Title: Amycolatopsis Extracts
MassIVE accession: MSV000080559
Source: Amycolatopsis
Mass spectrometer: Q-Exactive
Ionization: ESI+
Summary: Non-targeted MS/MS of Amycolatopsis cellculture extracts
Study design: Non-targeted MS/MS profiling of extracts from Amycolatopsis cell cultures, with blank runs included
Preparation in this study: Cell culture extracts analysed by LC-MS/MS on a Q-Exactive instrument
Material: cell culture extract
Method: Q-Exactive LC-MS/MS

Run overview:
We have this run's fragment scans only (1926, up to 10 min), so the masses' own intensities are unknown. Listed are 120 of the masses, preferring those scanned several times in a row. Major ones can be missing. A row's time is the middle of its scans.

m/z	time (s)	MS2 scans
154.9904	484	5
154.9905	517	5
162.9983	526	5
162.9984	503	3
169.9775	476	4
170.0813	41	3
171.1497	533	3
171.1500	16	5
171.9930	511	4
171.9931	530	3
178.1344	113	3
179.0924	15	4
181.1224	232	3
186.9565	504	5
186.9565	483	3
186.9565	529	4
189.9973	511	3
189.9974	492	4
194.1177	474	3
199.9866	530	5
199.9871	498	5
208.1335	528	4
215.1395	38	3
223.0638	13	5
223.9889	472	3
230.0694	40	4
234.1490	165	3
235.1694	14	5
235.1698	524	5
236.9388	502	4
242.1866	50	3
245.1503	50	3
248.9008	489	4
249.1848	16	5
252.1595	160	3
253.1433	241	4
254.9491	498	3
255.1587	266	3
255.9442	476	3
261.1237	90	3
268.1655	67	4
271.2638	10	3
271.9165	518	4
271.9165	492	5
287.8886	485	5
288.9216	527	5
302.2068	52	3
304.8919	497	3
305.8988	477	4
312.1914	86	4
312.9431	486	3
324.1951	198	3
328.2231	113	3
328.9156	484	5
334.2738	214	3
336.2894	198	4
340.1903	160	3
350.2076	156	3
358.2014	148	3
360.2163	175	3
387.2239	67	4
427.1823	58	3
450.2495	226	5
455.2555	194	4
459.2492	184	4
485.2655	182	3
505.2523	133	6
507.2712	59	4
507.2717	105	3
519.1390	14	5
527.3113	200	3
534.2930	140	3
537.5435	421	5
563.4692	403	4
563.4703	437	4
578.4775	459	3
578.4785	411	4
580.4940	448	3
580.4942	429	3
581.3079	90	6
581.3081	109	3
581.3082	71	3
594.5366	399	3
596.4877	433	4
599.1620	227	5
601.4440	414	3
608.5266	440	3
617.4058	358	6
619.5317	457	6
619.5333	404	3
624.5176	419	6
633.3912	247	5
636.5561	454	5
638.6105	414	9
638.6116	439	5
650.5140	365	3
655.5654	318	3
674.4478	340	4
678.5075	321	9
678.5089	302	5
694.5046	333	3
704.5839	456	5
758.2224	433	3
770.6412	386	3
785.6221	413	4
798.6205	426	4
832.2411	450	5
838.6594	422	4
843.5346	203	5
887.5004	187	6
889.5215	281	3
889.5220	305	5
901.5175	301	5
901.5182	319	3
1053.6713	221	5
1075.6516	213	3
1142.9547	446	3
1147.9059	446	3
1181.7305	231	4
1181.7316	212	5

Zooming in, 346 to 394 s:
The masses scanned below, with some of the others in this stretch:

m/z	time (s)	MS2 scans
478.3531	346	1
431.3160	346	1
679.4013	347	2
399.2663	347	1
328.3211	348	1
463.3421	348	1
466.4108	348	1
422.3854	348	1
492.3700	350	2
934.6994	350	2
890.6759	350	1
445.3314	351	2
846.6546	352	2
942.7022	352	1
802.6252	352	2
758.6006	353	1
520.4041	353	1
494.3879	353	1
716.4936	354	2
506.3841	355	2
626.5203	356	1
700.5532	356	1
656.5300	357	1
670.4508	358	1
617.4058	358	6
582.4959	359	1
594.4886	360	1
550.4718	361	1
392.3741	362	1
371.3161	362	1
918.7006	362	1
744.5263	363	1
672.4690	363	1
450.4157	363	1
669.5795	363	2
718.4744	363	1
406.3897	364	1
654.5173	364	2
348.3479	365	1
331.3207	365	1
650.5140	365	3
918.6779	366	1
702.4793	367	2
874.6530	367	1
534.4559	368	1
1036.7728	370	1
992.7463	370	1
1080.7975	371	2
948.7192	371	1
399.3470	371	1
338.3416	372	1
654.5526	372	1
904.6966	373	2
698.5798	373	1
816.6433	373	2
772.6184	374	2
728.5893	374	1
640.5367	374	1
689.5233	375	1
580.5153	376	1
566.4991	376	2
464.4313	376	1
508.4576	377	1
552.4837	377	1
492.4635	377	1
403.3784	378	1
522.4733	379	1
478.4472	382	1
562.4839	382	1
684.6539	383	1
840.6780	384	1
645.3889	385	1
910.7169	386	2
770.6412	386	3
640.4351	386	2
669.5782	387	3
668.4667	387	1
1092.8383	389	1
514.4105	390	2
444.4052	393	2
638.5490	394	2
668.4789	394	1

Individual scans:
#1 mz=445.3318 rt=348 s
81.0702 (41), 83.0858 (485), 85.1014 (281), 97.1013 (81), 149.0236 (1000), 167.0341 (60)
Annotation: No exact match. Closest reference: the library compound, CC(CC(=O)OCC=CCO)C1CCC2C3CCC4CC(O)CCC4(C)C3CCC12C ([M+H]+ 433.3312), shifted by +12.0000 (+C). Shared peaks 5, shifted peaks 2. Formula C28H44O4, [M+H]+.
Peak assignments:
- 167.0341 C8H7O4+
- 149.0236 C8H5O3+
- 97.1013 C7H13+
- 85.1014 C6H13+
- 83.0858 C6H11+

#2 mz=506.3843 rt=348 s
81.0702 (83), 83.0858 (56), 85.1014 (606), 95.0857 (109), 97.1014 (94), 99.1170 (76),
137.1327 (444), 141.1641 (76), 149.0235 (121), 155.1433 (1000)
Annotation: C30H52NO5+; most likely C30H48O5 as [M+NH4]+. No structure assigned.
Peak assignments:
- 155.1433 C10H19O+
- 149.0235 C8H5O3+
- 141.1641 C10H21+
- 137.1327 C10H17+
- 99.1170 C7H15+
- 97.1014 C7H13+
- 95.0857 C7H11+
- 85.1014 C6H13+
- 83.0858 C6H11+
- 81.0702 C6H9+

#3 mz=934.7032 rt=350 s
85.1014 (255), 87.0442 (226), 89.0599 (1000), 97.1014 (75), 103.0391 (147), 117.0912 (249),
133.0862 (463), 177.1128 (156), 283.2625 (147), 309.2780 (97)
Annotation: C47H100NO16+; most likely C47H96O16 as [M+NH4]+. No structure assigned.
Peak assignments:
- 309.2780 C20H37O2+
- 283.2625 C18H35O2+
- 177.1128 C8H17O4+
- 133.0862 C6H13O3+
- 117.0912 C6H13O2+
- 103.0391 C4H7O3+
- 97.1014 C7H13+
- 89.0599 C4H9O2+
- 87.0442 C4H7O2+
- 85.1014 C6H13+

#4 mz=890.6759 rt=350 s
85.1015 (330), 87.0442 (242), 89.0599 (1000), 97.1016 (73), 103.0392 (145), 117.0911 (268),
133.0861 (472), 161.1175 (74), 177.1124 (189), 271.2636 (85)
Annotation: C45H96NO15+; most likely C45H92O15 as [M+NH4]+. No structure assigned. A better scan would help confirm this.
Peak assignments:
- 271.2636 C17H35O2+
- 177.1124 C8H17O4+
- 161.1175 C8H17O3+
- 133.0861 C6H13O3+
- 117.0911 C6H13O2+
- 103.0392 C4H7O3+
- 97.1016 C7H13+
- 89.0599 C4H9O2+
- 87.0442 C4H7O2+
- 85.1015 C6H13+

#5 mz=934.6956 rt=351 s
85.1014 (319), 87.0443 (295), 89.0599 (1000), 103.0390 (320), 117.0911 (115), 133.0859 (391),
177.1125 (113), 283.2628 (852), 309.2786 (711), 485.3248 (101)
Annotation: By mass alone: 103.0390 C4H7O3+, 89.0599 C4H9O2+, 87.0443 C4H7O2+, 85.1014 C6H13+. Formula: undetermined. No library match.

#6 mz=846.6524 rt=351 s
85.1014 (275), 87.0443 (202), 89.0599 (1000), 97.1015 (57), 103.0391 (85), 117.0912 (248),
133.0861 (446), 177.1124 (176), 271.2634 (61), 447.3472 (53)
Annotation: C43H92NO14+; most likely C43H88O14 as [M+NH4]+. No structure assigned.
Peak assignments:
- 447.3472 C28H47O4+
- 271.2634 C17H35O2+
- 177.1124 C8H17O4+
- 133.0861 C6H13O3+
- 117.0912 C6H13O2+
- 103.0391 C4H7O3+
- 97.1015 C7H13+
- 89.0599 C4H9O2+
- 87.0443 C4H7O2+
- 85.1014 C6H13+

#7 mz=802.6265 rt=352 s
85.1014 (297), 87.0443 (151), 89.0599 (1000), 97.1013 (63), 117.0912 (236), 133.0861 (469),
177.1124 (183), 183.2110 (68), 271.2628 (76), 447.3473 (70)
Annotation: [M+NH4]+ of C41H84O13; a weak lead is CCCCCCCCCCCCCCCCCOCCOCCOCCOCCOCCOCCOCCOCCOCCOCCOCCOCCO or something close to it. Likely class: Organooxygen compounds.
Peak assignments:
- 271.2628 C17H35O2+
- 183.2110 C13H27+
- 177.1124 C8H17O4+
- 133.0861 C6H13O3+
- 117.0912 C6H13O2+
- 97.1013 C7H13+
- 89.0599 C4H9O2+
- 87.0443 C4H7O2+
- 85.1014 C6H13+

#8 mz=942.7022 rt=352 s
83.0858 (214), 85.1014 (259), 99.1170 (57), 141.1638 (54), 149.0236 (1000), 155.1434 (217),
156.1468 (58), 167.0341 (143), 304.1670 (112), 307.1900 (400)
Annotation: C56H96NO10+; most likely C28H46O5 as [2M+NH4]+. No structure assigned. This ion alone may not settle the call.
Peak assignments:
- 307.1900 C18H27O4+
- 304.1670 C18H24O4+•
- 167.0341 C8H7O4+
- 155.1434 C10H19O+
- 149.0236 C8H5O3+
- 141.1638 C10H21+
- 99.1170 C7H15+
- 85.1014 C6H13+
- 83.0858 C6H11+

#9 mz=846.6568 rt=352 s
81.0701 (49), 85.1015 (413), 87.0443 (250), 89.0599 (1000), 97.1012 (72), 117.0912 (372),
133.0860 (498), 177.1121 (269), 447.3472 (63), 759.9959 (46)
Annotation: C43H92NO14+; most likely C43H88O14 as [M+NH4]+. No structure assigned.
Peak assignments:
- 447.3472 C28H47O4+
- 177.1121 C8H17O4+
- 133.0860 C6H13O3+
- 117.0912 C6H13O2+
- 97.1012 C7H13+
- 89.0599 C4H9O2+
- 87.0443 C4H7O2+
- 85.1015 C6H13+
- 81.0701 C6H9+

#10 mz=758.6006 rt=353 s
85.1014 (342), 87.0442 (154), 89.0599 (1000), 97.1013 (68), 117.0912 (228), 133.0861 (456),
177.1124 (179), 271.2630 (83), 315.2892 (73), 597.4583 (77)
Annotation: C39H84NO12+; most likely C39H80O12 as [M+NH4]+. No structure assigned. Likely class: Organooxygen compounds.
Structure candidates for C39H80O12 [M+NH4]+, most likely first:
- CCCCCCCCCCCCOCC(C)OCC(C)OCC(C)OCC(C)OCC(C)OCCOCCOCCOCCOCCOCCO: 8%
- CCCCCCCCCCCCCCCCCOCCOCCOCCOCCOCCOCCOCCOCCOCCOCCOCCO: 4%
- none of these: 88%
Peak assignments:
- 597.4583 C31H65O10+
- 315.2892 C19H39O3+
- 271.2630 C17H35O2+
- 177.1124 C8H17O4+
- 133.0861 C6H13O3+
- 117.0912 C6H13O2+
- 97.1013 C7H13+
- 89.0599 C4H9O2+
- 87.0442 C4H7O2+
- 85.1014 C6H13+

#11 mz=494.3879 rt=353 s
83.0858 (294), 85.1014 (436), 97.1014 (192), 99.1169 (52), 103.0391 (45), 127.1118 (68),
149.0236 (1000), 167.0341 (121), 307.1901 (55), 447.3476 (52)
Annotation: By mass alone: 99.1169 C7H15+, 97.1014 C7H13+, 85.1014 C6H13+, 83.0858 C6H11+. Candidate ion formulas, none certain: C26H56NO5S+, score 0.19. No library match.

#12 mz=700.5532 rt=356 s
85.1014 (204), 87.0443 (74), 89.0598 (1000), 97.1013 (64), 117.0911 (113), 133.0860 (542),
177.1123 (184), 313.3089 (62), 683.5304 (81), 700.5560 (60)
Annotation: [M+NH4]+ of C36H74O11; a weak lead is CCCCCCCCCCCCCCCCOCCOCCOCCOCCOCCOCCOCCOCCOCCOCCO or something close to it.
Peak assignments:
- 700.5560 C36H78NO11+ precursor
- 683.5304 C36H75O11+ (loss of NH3)
- 313.3089 C20H41O2+
- 177.1123 C8H17O4+
- 133.0860 C6H13O3+
- 117.0911 C6H13O2+
- 97.1013 C7H13+
- 89.0598 C4H9O2+
- 87.0443 C4H7O2+
- 85.1014 C6H13+

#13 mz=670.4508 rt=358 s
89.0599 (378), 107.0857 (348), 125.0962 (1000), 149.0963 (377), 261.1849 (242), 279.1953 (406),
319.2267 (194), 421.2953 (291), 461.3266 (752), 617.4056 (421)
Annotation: C36H64NO10+; most likely C36H60O10 as [M+NH4]+. No structure assigned.
Peak assignments:
- 617.4056 C36H57O8+ (loss of 2 H2O + NH3)
- 461.3266 C28H45O5+
- 421.2953 C25H41O5+
- 319.2267 C20H31O3+
- 279.1953 C17H27O3+
- 261.1849 C17H25O2+
- 149.0963 C10H13O+
- 125.0962 C8H13O+
- 107.0857 C8H11+

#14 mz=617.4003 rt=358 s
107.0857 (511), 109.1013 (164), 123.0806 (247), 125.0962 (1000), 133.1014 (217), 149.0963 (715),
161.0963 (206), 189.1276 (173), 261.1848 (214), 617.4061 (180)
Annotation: By mass alone: 133.1014 C10H13+, 109.1013 C8H13+, 107.0857 C8H11+. Candidate ion formulas, none certain: C43H53O3+, score 0.38; C31H57N2O10+, score 0.15; C34H58NaO8+, score 0.10. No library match.

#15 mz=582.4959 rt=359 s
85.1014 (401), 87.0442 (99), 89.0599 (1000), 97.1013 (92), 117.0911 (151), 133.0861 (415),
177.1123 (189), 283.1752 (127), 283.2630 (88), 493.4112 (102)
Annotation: C31H68NO8+; most likely C31H64O8 as [M+NH4]+. No structure assigned.
Structure candidates for C31H64O8 [M+NH4]+, most likely first:
- CCCCCCCCCCCCCCCCCOCCOCCOCCOCCOCCOCCOCCO: 46%
- none of these: 54%
Peak assignments:
- 493.4112 C27H57O7+ (loss of C4H11NO)
- 283.2630 C18H35O2+
- 283.1752 C12H27O7+
- 117.0911 C6H13O2+
- 97.1013 C7H13+
- 87.0442 C4H7O2+
- 85.1014 C6H13+

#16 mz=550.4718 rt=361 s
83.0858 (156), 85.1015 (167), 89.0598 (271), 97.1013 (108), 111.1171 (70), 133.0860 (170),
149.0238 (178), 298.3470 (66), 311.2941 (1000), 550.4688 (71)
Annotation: By mass alone: 111.1171 C8H15+, 97.1013 C7H13+, 89.0598 C4H9O2+, 85.1015 C6H13+, 83.0858 C6H11+. Formula: undetermined. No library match.

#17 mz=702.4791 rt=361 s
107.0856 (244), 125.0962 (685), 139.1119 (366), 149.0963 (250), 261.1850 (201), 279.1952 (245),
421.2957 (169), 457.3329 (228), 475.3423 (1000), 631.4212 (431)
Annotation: Ion formula C37H68NO11+; adduct and structure open.
Peak assignments:
- 631.4212 C37H59O8+
- 421.2957 C25H41O5+
- 279.1952 C17H27O3+
- 261.1850 C17H25O2+
- 149.0963 C10H13O+
- 139.1119 C9H15O+
- 125.0962 C8H13O+
- 107.0856 C8H11+

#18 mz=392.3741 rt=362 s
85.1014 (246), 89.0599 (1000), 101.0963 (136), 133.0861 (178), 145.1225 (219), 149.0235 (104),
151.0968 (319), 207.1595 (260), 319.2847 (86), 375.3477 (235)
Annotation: [M+NH4]+ of C22H46O4; a weak lead is 2-[2-(2-hexadecoxyethoxy)ethoxy]ethanol, CCCCCCCCCCCCCCCCOCCOCCOCCO or something close to it.
Peak assignments:
- 375.3477 C22H47O4+ (loss of NH3)
- 319.2847 C18H39O4+ (loss of C4H11N)
- 207.1595 C10H23O4+
- 151.0968 C6H15O4+
- 145.1225 C8H17O2+
- 101.0963 C6H13O+
- 85.1014 C6H13+

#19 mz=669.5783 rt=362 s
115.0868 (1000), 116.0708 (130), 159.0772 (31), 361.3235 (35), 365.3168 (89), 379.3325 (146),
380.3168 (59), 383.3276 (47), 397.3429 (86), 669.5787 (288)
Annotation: C39H77N2O6+; most likely C39H76N2O6 as [M+H]+. No structure assigned.
Structure candidates for C39H76N2O6 [M+H]+, most likely first:
- CCCCCCCCCCCCCCCC(CC(=O)NC(CCCN)C(=O)O)OC(=O)CC(O)CCCCCCCCCCCCC (in silico): 6%
- CC(C)CCCCCCCCCCCC(O)CC(=O)OC(CCCCCCCCCCCC(C)C)CC(=O)NC(CCCN)C(=O)O (in silico): 4%
- none of these: 90%
Peak assignments:
- 669.5787 C39H77N2O6+ precursor
- 397.3429 C23H45N2O3+
- 383.3276 C22H43N2O3+
- 380.3168 C23H42NO3+
- 379.3325 C23H43N2O2+
- 365.3168 C22H41N2O2+
- 116.0708 C5H10NO2+
- 115.0868 C5H11N2O+

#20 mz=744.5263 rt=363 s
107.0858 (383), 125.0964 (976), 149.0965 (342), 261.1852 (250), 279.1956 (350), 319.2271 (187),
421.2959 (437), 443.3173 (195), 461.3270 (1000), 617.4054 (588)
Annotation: C40H74NO11+; most likely C40H70O11 as [M+NH4]+. No structure assigned.
Peak assignments:
- 421.2959 C25H41O5+
- 319.2271 C20H31O3+
- 279.1956 C17H27O3+
- 261.1852 C17H25O2+
- 149.0965 C10H13O+
- 125.0964 C8H13O+
- 107.0858 C8H11+

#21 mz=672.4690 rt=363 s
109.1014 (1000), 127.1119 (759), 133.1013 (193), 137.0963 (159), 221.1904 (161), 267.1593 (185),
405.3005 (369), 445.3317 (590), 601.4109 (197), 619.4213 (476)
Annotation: [M+NH4]+ of C36H62O10; a weak lead is 26-Deoxymonensin A, CCC1(C2OC(C3OC(C)(O)C(C)CC3C)CC2C)CCC(C2(C)CCC3(CC(O)C(C)C(C(C)C(OC)C(C)C(=O)O)O3)O2)O1 or something close to it.
Structure candidates for C36H62O10 [M+NH4]+, most likely first:
- 26-Deoxymonensin A, CCC1(C2OC(C3OC(C)(O)C(C)CC3C)CC2C)CCC(C2(C)CCC3(CC(O)C(C)C(C(C)C(OC)C(C)C(=O)O)O3)O2)O1: 10%
- CCC1(C2OCC(C3OC(O)(CO)C(C)CC3C)C2C)CCC(C2(C)CCC3(CC(O)C(C)C(C(C)C(CO)C(C)C=O)O3)O2)O1: 4%
- none of these: 86%
Peak assignments:
- 619.4213 C36H59O8+ (loss of 2 H2O + NH3)
- 601.4109 C36H57O7+
- 405.3005 C25H41O4+
- 267.1593 C15H23O4+
- 221.1904 C15H25O+
- 137.0963 C9H13O+
- 133.1013 C10H13+
- 127.1119 C8H15O+
- 109.1014 C8H13+

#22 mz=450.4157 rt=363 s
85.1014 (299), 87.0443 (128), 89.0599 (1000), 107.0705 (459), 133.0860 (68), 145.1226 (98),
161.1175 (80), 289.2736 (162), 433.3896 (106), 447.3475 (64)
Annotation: C25H56NO5+; most likely C25H52O5 as [M+NH4]+. No structure assigned.
Peak assignments:
- 433.3896 C25H53O5+ (loss of NH3)
- 289.2736 C17H37O3+
- 161.1175 C8H17O3+
- 145.1226 C8H17O2+
- 107.0705 C4H11O3+
- 87.0443 C4H7O2+
- 85.1014 C6H13+

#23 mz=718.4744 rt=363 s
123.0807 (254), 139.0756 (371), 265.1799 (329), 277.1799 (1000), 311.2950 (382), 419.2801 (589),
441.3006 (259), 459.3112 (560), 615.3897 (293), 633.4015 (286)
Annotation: Tentative composition C37H68NO12+.
Peak assignments:
- 633.4015 C36H57O9+
- 615.3897 C36H55O8+
- 311.2950 C20H39O2+
- 277.1799 C17H25O3+
- 265.1799 C16H25O3+
- 139.0756 C8H11O2+
- 123.0807 C8H11O+

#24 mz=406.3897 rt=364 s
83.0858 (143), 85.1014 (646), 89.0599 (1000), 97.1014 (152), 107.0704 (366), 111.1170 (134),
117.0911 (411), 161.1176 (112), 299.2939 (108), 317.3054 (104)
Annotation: Tentative composition C23H52NO4+.
Structure candidates for C23H48O4 [M+NH4]+, most likely first:
- 2-[2-(2-heptadecoxyethoxy)ethoxy]ethanol, CCCCCCCCCCCCCCCCCOCCOCCOCCO: 14%
- none of these: 86%
Peak assignments:
- 317.3054 C19H41O3+ (loss of C4H11NO)
- 161.1176 C8H17O3+
- 117.0911 C6H13O2+
- 111.1170 C8H15+
- 107.0704 C4H11O3+
- 97.1014 C7H13+
- 85.1014 C6H13+
- 83.0858 C6H11+

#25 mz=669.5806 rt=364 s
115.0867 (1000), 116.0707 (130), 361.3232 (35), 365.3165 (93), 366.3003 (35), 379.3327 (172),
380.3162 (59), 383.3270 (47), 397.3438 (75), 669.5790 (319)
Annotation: C39H77N2O6+; most likely C39H76N2O6 as [M+H]+. No structure assigned.
Structure candidates for C39H76N2O6 [M+H]+, most likely first:
- CCCCCCCCCCCCCCCC(CC(=O)NC(CCCN)C(=O)O)OC(=O)CC(O)CCCCCCCCCCCCC (in silico): 6%
- CC(C)CCCCCCCCCCCC(O)CC(=O)OC(CCCCCCCCCCCC(C)C)CC(=O)NC(CCCN)C(=O)O (in silico): 4%
- none of these: 90%
Peak assignments:
- 669.5790 C39H77N2O6+ precursor
- 397.3438 C23H45N2O3+
- 383.3270 C22H43N2O3+
- 380.3162 C23H42NO3+
- 379.3327 C23H43N2O2+
- 365.3165 C22H41N2O2+
- 116.0707 C5H10NO2+
- 115.0867 C5H11N2O+

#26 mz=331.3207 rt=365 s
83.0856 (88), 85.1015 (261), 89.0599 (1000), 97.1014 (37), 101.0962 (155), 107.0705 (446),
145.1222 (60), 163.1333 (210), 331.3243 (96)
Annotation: Ion formula C20H43O3+; adduct and structure open.
Peak assignments:
- 331.3243 C20H43O3+ precursor
- 163.1333 C8H19O3+
- 145.1222 C8H17O2+
- 107.0705 C4H11O3+
- 101.0962 C6H13O+
- 85.1015 C6H13+
- 83.0856 C6H11+

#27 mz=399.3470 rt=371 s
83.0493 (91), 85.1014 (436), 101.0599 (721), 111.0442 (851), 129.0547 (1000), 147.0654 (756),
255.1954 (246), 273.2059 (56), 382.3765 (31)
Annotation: C24H47O4+; most likely C24H46O4 as [M+H]+. No structure assigned.
Structure candidates for C24H46O4 [M+H]+, most likely first:
- bis(7-methyloctyl) hexanedioate, CC(C)CCCCCCOC(=O)CCCCC(=O)OCCCCCCC(C)C: 20%
- dinonyl hexanedioate, CCCCCCCCCOC(=O)CCCCC(=O)OCCCCCCCCC: 4%
- none of these: 76%
Peak assignments:
- 273.2059 C15H29O4+
- 255.1954 C15H27O3+
- 147.0654 C6H11O4+
- 129.0547 C6H9O3+
- 111.0442 C6H7O2+
- 101.0599 C5H9O2+
- 85.1014 C6H13+
- 83.0493 C5H7O+

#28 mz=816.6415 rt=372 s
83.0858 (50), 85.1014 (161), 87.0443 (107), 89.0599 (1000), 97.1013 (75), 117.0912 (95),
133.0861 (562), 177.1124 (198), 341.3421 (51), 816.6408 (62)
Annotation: C42H90NO13+; most likely C42H86O13 as [M+NH4]+. No structure assigned. Likely class: Organooxygen compounds.
Peak assignments:
- 816.6408 C42H90NO13+ precursor
- 341.3421 C22H45O2+
- 177.1124 C8H17O4+
- 133.0861 C6H13O3+
- 117.0912 C6H13O2+
- 97.1013 C7H13+
- 89.0599 C4H9O2+
- 87.0443 C4H7O2+
- 85.1014 C6H13+
- 83.0858 C6H11+

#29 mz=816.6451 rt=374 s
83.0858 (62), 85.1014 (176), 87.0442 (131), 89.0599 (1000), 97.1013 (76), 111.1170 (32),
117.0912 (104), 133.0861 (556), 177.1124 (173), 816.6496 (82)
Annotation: C42H90NO13+; most likely C42H86O13 as [M+NH4]+. No structure assigned.
Peak assignments:
- 816.6496 C42H90NO13+ precursor
- 177.1124 C8H17O4+
- 133.0861 C6H13O3+
- 117.0912 C6H13O2+
- 97.1013 C7H13+
- 89.0599 C4H9O2+
- 87.0442 C4H7O2+
- 85.1014 C6H13+
- 83.0858 C6H11+

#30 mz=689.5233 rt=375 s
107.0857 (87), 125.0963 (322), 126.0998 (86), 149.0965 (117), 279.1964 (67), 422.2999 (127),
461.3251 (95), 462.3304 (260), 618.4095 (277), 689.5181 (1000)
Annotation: By mass alone: 149.0965 C10H13O+, 107.0857 C8H11+. Formula: undetermined. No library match.

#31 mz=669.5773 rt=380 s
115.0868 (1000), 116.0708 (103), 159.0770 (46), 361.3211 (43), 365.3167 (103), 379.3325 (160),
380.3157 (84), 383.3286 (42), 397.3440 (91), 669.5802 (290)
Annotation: C39H77N2O6+; most likely C39H76N2O6 as [M+H]+. No structure assigned.
Structure candidates for C39H76N2O6 [M+H]+, most likely first:
- CCCCCCCCCCCCCCCC(CC(=O)NC(CCCN)C(=O)O)OC(=O)CC(O)CCCCCCCCCCCCC (in silico): 6%
- CC(C)CCCCCCCCCCCC(O)CC(=O)OC(CCCCCCCCCCCC(C)C)CC(=O)NC(CCCN)C(=O)O (in silico): 4%
- none of these: 90%
Peak assignments:
- 669.5802 C39H77N2O6+ precursor
- 397.3440 C23H45N2O3+
- 383.3286 C22H43N2O3+
- 380.3157 C23H42NO3+
- 379.3325 C23H43N2O2+
- 365.3167 C22H41N2O2+
- 361.3211 C23H41N2O+
- 159.0770 C6H11N2O3+
- 116.0708 C5H10NO2+
- 115.0868 C5H11N2O+

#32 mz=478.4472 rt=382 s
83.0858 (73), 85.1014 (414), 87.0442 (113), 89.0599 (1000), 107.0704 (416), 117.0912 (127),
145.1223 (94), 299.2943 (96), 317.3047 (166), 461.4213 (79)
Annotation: C27H60NO5+; most likely C27H56O5 as [M+NH4]+. No structure assigned.
Peak assignments:
- 461.4213 C27H57O5+ (loss of NH3)
- 317.3047 C19H41O3+
- 145.1223 C8H17O2+
- 117.0912 C6H13O2+
- 107.0704 C4H11O3+
- 87.0442 C4H7O2+
- 85.1014 C6H13+
- 83.0858 C6H11+

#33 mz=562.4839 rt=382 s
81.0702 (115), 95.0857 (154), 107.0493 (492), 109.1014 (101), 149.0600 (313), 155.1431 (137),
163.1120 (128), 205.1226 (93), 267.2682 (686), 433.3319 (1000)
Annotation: C35H64NO4+; most likely C35H60O4 as [M+NH4]+. No structure assigned.
Structure candidates for C35H60O4 [M+NH4]+, most likely first:
- 3-(3,5-ditert-butyl-4-hydroxyphenyl)propanoyl octadecanoate, CCCCCCCCCCCCCCCCCC(=O)OC(=O)CCc1cc(C(C)(C)C)c(O)c(C(C)(C)C)c1: 10%
- none of these: 90%
Peak assignments:
- 433.3319 C27H45O4+
- 267.2682 C18H35O+
- 205.1226 C13H17O2+
- 163.1120 C11H15O+
- 155.1431 C10H19O+
- 149.0600 C9H9O2+
- 109.1014 C8H13+
- 107.0493 C7H7O+
- 95.0857 C7H11+
- 81.0702 C6H9+

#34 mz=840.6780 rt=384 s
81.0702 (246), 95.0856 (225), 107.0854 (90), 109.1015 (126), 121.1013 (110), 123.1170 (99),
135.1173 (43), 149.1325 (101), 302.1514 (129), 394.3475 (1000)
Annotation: Tentative composition C45H94NO12+. This ion alone may not settle the call.
Peak assignments:
- 394.3475 C28H44N+
- 302.1514 C18H22O4+•
- 149.1325 C11H17+
- 135.1173 C10H15+
- 123.1170 C9H15+
- 121.1013 C9H13+
- 109.1015 C8H13+
- 107.0854 C8H11+
- 95.0856 C7H11+
- 81.0702 C6H9+

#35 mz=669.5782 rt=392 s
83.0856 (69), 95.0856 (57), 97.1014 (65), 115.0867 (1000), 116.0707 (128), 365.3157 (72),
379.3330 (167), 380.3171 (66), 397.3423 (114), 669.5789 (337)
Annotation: C39H77N2O6+; most likely C39H76N2O6 as [M+H]+. No structure assigned.
Structure candidates for C39H76N2O6 [M+H]+, most likely first:
- CCCCCCCCCCCCCCCC(CC(=O)NC(CCCN)C(=O)O)OC(=O)CC(O)CCCCCCCCCCCCC (in silico): 6%
- CC(C)CCCCCCCCCCCC(O)CC(=O)OC(CCCCCCCCCCCC(C)C)CC(=O)NC(CCCN)C(=O)O (in silico): 4%
- none of these: 90%
Peak assignments:
- 669.5789 C39H77N2O6+ precursor
- 397.3423 C23H45N2O3+
- 380.3171 C23H42NO3+
- 379.3330 C23H43N2O2+
- 365.3157 C22H41N2O2+
- 116.0707 C5H10NO2+
- 115.0867 C5H11N2O+
- 97.1014 C7H13+
- 95.0856 C7H11+
- 83.0856 C6H11+

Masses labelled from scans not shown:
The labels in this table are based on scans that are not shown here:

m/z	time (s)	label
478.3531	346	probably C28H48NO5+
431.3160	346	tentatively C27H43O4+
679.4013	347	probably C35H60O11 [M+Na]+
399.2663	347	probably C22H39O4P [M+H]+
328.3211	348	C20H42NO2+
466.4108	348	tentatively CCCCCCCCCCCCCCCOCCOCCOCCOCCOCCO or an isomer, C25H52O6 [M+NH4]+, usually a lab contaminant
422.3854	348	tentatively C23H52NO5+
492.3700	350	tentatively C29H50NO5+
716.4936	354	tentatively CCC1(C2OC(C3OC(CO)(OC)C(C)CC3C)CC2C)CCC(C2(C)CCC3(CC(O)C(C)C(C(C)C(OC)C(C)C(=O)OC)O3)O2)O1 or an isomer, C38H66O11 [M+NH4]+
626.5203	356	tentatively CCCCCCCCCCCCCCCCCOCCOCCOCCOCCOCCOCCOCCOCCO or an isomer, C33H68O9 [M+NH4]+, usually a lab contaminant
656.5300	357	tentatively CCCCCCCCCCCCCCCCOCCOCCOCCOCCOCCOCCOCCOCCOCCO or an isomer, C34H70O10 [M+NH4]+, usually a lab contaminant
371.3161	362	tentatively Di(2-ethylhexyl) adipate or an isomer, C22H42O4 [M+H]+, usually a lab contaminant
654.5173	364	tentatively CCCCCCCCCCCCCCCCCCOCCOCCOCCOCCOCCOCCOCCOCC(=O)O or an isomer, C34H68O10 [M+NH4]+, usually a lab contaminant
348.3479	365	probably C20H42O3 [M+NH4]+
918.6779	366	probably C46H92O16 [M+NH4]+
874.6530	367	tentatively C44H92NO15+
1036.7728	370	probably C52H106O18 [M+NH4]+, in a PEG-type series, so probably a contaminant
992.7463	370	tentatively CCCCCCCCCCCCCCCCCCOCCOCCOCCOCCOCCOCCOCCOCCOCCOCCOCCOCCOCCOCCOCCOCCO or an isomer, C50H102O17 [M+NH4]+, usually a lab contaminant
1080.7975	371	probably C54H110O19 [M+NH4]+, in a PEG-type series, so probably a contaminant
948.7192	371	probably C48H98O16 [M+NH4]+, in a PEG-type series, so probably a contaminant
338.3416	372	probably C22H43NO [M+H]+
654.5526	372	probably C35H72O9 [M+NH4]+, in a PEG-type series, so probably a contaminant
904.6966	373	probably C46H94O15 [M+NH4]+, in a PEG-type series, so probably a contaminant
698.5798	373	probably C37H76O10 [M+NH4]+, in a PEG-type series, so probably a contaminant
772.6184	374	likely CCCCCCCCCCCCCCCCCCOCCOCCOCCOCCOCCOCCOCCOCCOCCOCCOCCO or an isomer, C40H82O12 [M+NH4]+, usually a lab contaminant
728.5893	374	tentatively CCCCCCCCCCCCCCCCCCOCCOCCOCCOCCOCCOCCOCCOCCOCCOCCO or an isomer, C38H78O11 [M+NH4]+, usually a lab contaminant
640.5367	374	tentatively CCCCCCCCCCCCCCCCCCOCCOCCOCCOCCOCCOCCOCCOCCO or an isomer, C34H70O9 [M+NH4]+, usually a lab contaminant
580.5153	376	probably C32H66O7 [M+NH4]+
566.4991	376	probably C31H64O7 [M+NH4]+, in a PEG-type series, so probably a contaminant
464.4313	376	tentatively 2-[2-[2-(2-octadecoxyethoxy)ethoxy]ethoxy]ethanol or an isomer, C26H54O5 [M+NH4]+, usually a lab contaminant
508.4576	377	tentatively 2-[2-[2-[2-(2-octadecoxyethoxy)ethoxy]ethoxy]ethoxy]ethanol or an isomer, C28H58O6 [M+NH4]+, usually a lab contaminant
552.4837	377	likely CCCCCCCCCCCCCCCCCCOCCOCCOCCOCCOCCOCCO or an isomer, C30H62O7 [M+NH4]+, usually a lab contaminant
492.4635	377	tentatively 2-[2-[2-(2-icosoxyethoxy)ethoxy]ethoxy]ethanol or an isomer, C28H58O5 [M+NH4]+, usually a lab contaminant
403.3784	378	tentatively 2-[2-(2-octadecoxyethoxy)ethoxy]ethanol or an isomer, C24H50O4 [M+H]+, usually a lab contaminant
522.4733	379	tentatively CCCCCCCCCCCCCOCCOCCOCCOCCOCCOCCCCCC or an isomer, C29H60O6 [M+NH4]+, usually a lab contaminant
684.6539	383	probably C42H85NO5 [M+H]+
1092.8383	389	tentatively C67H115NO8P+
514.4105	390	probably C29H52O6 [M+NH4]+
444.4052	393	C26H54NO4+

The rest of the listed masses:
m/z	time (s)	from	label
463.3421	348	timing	probably [M+H]+ of the molecule that gives 942.7022 (C28H46O5)
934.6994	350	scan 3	probably C47H96O16 [M+NH4]+
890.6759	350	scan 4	probably C45H92O15 [M+NH4]+
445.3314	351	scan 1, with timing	probably [M+H-H2O]+ of the molecule that gives 942.7022 (C28H46O5)
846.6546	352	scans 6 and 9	probably C43H88O14 [M+NH4]+
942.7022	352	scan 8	probably C28H46O5 [2M+NH4]+
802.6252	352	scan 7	tentatively CCCCCCCCCCCCCCCCCOCCOCCOCCOCCOCCOCCOCCOCCOCCOCCOCCOCCO or an isomer, C41H84O13 [M+NH4]+, usually a lab contaminant
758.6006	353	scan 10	probably C39H80O12 [M+NH4]+, in a PEG-type series, so probably a contaminant
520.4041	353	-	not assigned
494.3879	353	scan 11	not assigned
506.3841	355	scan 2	probably C30H48O5 [M+NH4]+
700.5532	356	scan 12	tentatively CCCCCCCCCCCCCCCCOCCOCCOCCOCCOCCOCCOCCOCCOCCOCCO or an isomer, C36H74O11 [M+NH4]+, usually a lab contaminant
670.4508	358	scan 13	probably C36H60O10 [M+NH4]+
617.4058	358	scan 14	not assigned
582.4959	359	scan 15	probably C31H64O8 [M+NH4]+, in a PEG-type series, so probably a contaminant
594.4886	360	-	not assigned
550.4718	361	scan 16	not assigned
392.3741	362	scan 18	tentatively 2-[2-(2-hexadecoxyethoxy)ethoxy]ethanol or an isomer, C22H46O4 [M+NH4]+, usually a lab contaminant
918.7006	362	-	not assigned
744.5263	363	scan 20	probably C40H70O11 [M+NH4]+
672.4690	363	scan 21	tentatively 26-Deoxymonensin A or an isomer, C36H62O10 [M+NH4]+
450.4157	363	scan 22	probably C25H52O5 [M+NH4]+, in a PEG-type series, so probably a contaminant
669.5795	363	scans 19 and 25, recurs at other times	probably C39H76N2O6 [M+H]+ (perhaps background, or a peak's tail)
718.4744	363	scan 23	tentatively C37H68NO12+
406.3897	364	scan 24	tentatively C23H52NO4+, in a PEG-type series, so probably a contaminant
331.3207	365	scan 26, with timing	probably [M+H]+ of the molecule that gives 348.3479 (C20H42O3)
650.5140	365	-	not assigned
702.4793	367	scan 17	C37H68NO11+
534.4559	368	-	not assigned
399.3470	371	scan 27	probably C24H46O4 [M+H]+
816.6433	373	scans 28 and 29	probably C42H86O13 [M+NH4]+, in a PEG-type series, so probably a contaminant
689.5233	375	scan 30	not assigned
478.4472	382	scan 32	probably C27H56O5 [M+NH4]+, in a PEG-type series, so probably a contaminant
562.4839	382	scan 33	probably C35H60O4 [M+NH4]+
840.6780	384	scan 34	tentatively C45H94NO12+
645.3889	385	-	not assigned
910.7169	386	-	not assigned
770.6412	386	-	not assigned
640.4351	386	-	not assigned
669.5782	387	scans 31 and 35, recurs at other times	probably C39H76N2O6 [M+H]+ (perhaps background, or a peak's tail)
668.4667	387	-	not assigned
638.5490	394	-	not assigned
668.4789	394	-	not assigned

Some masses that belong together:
- At 352 s, 3 masses probably come from one molecule, C28H46O5: 942.7022 [2M+NH4]+, 463.3421 [M+H]+ and 445.3314 [M+H-H2O]+.
- At 365 s, 2 masses probably come from one molecule, C20H42O3: 348.3479 [M+NH4]+ and 331.3207 [M+H]+.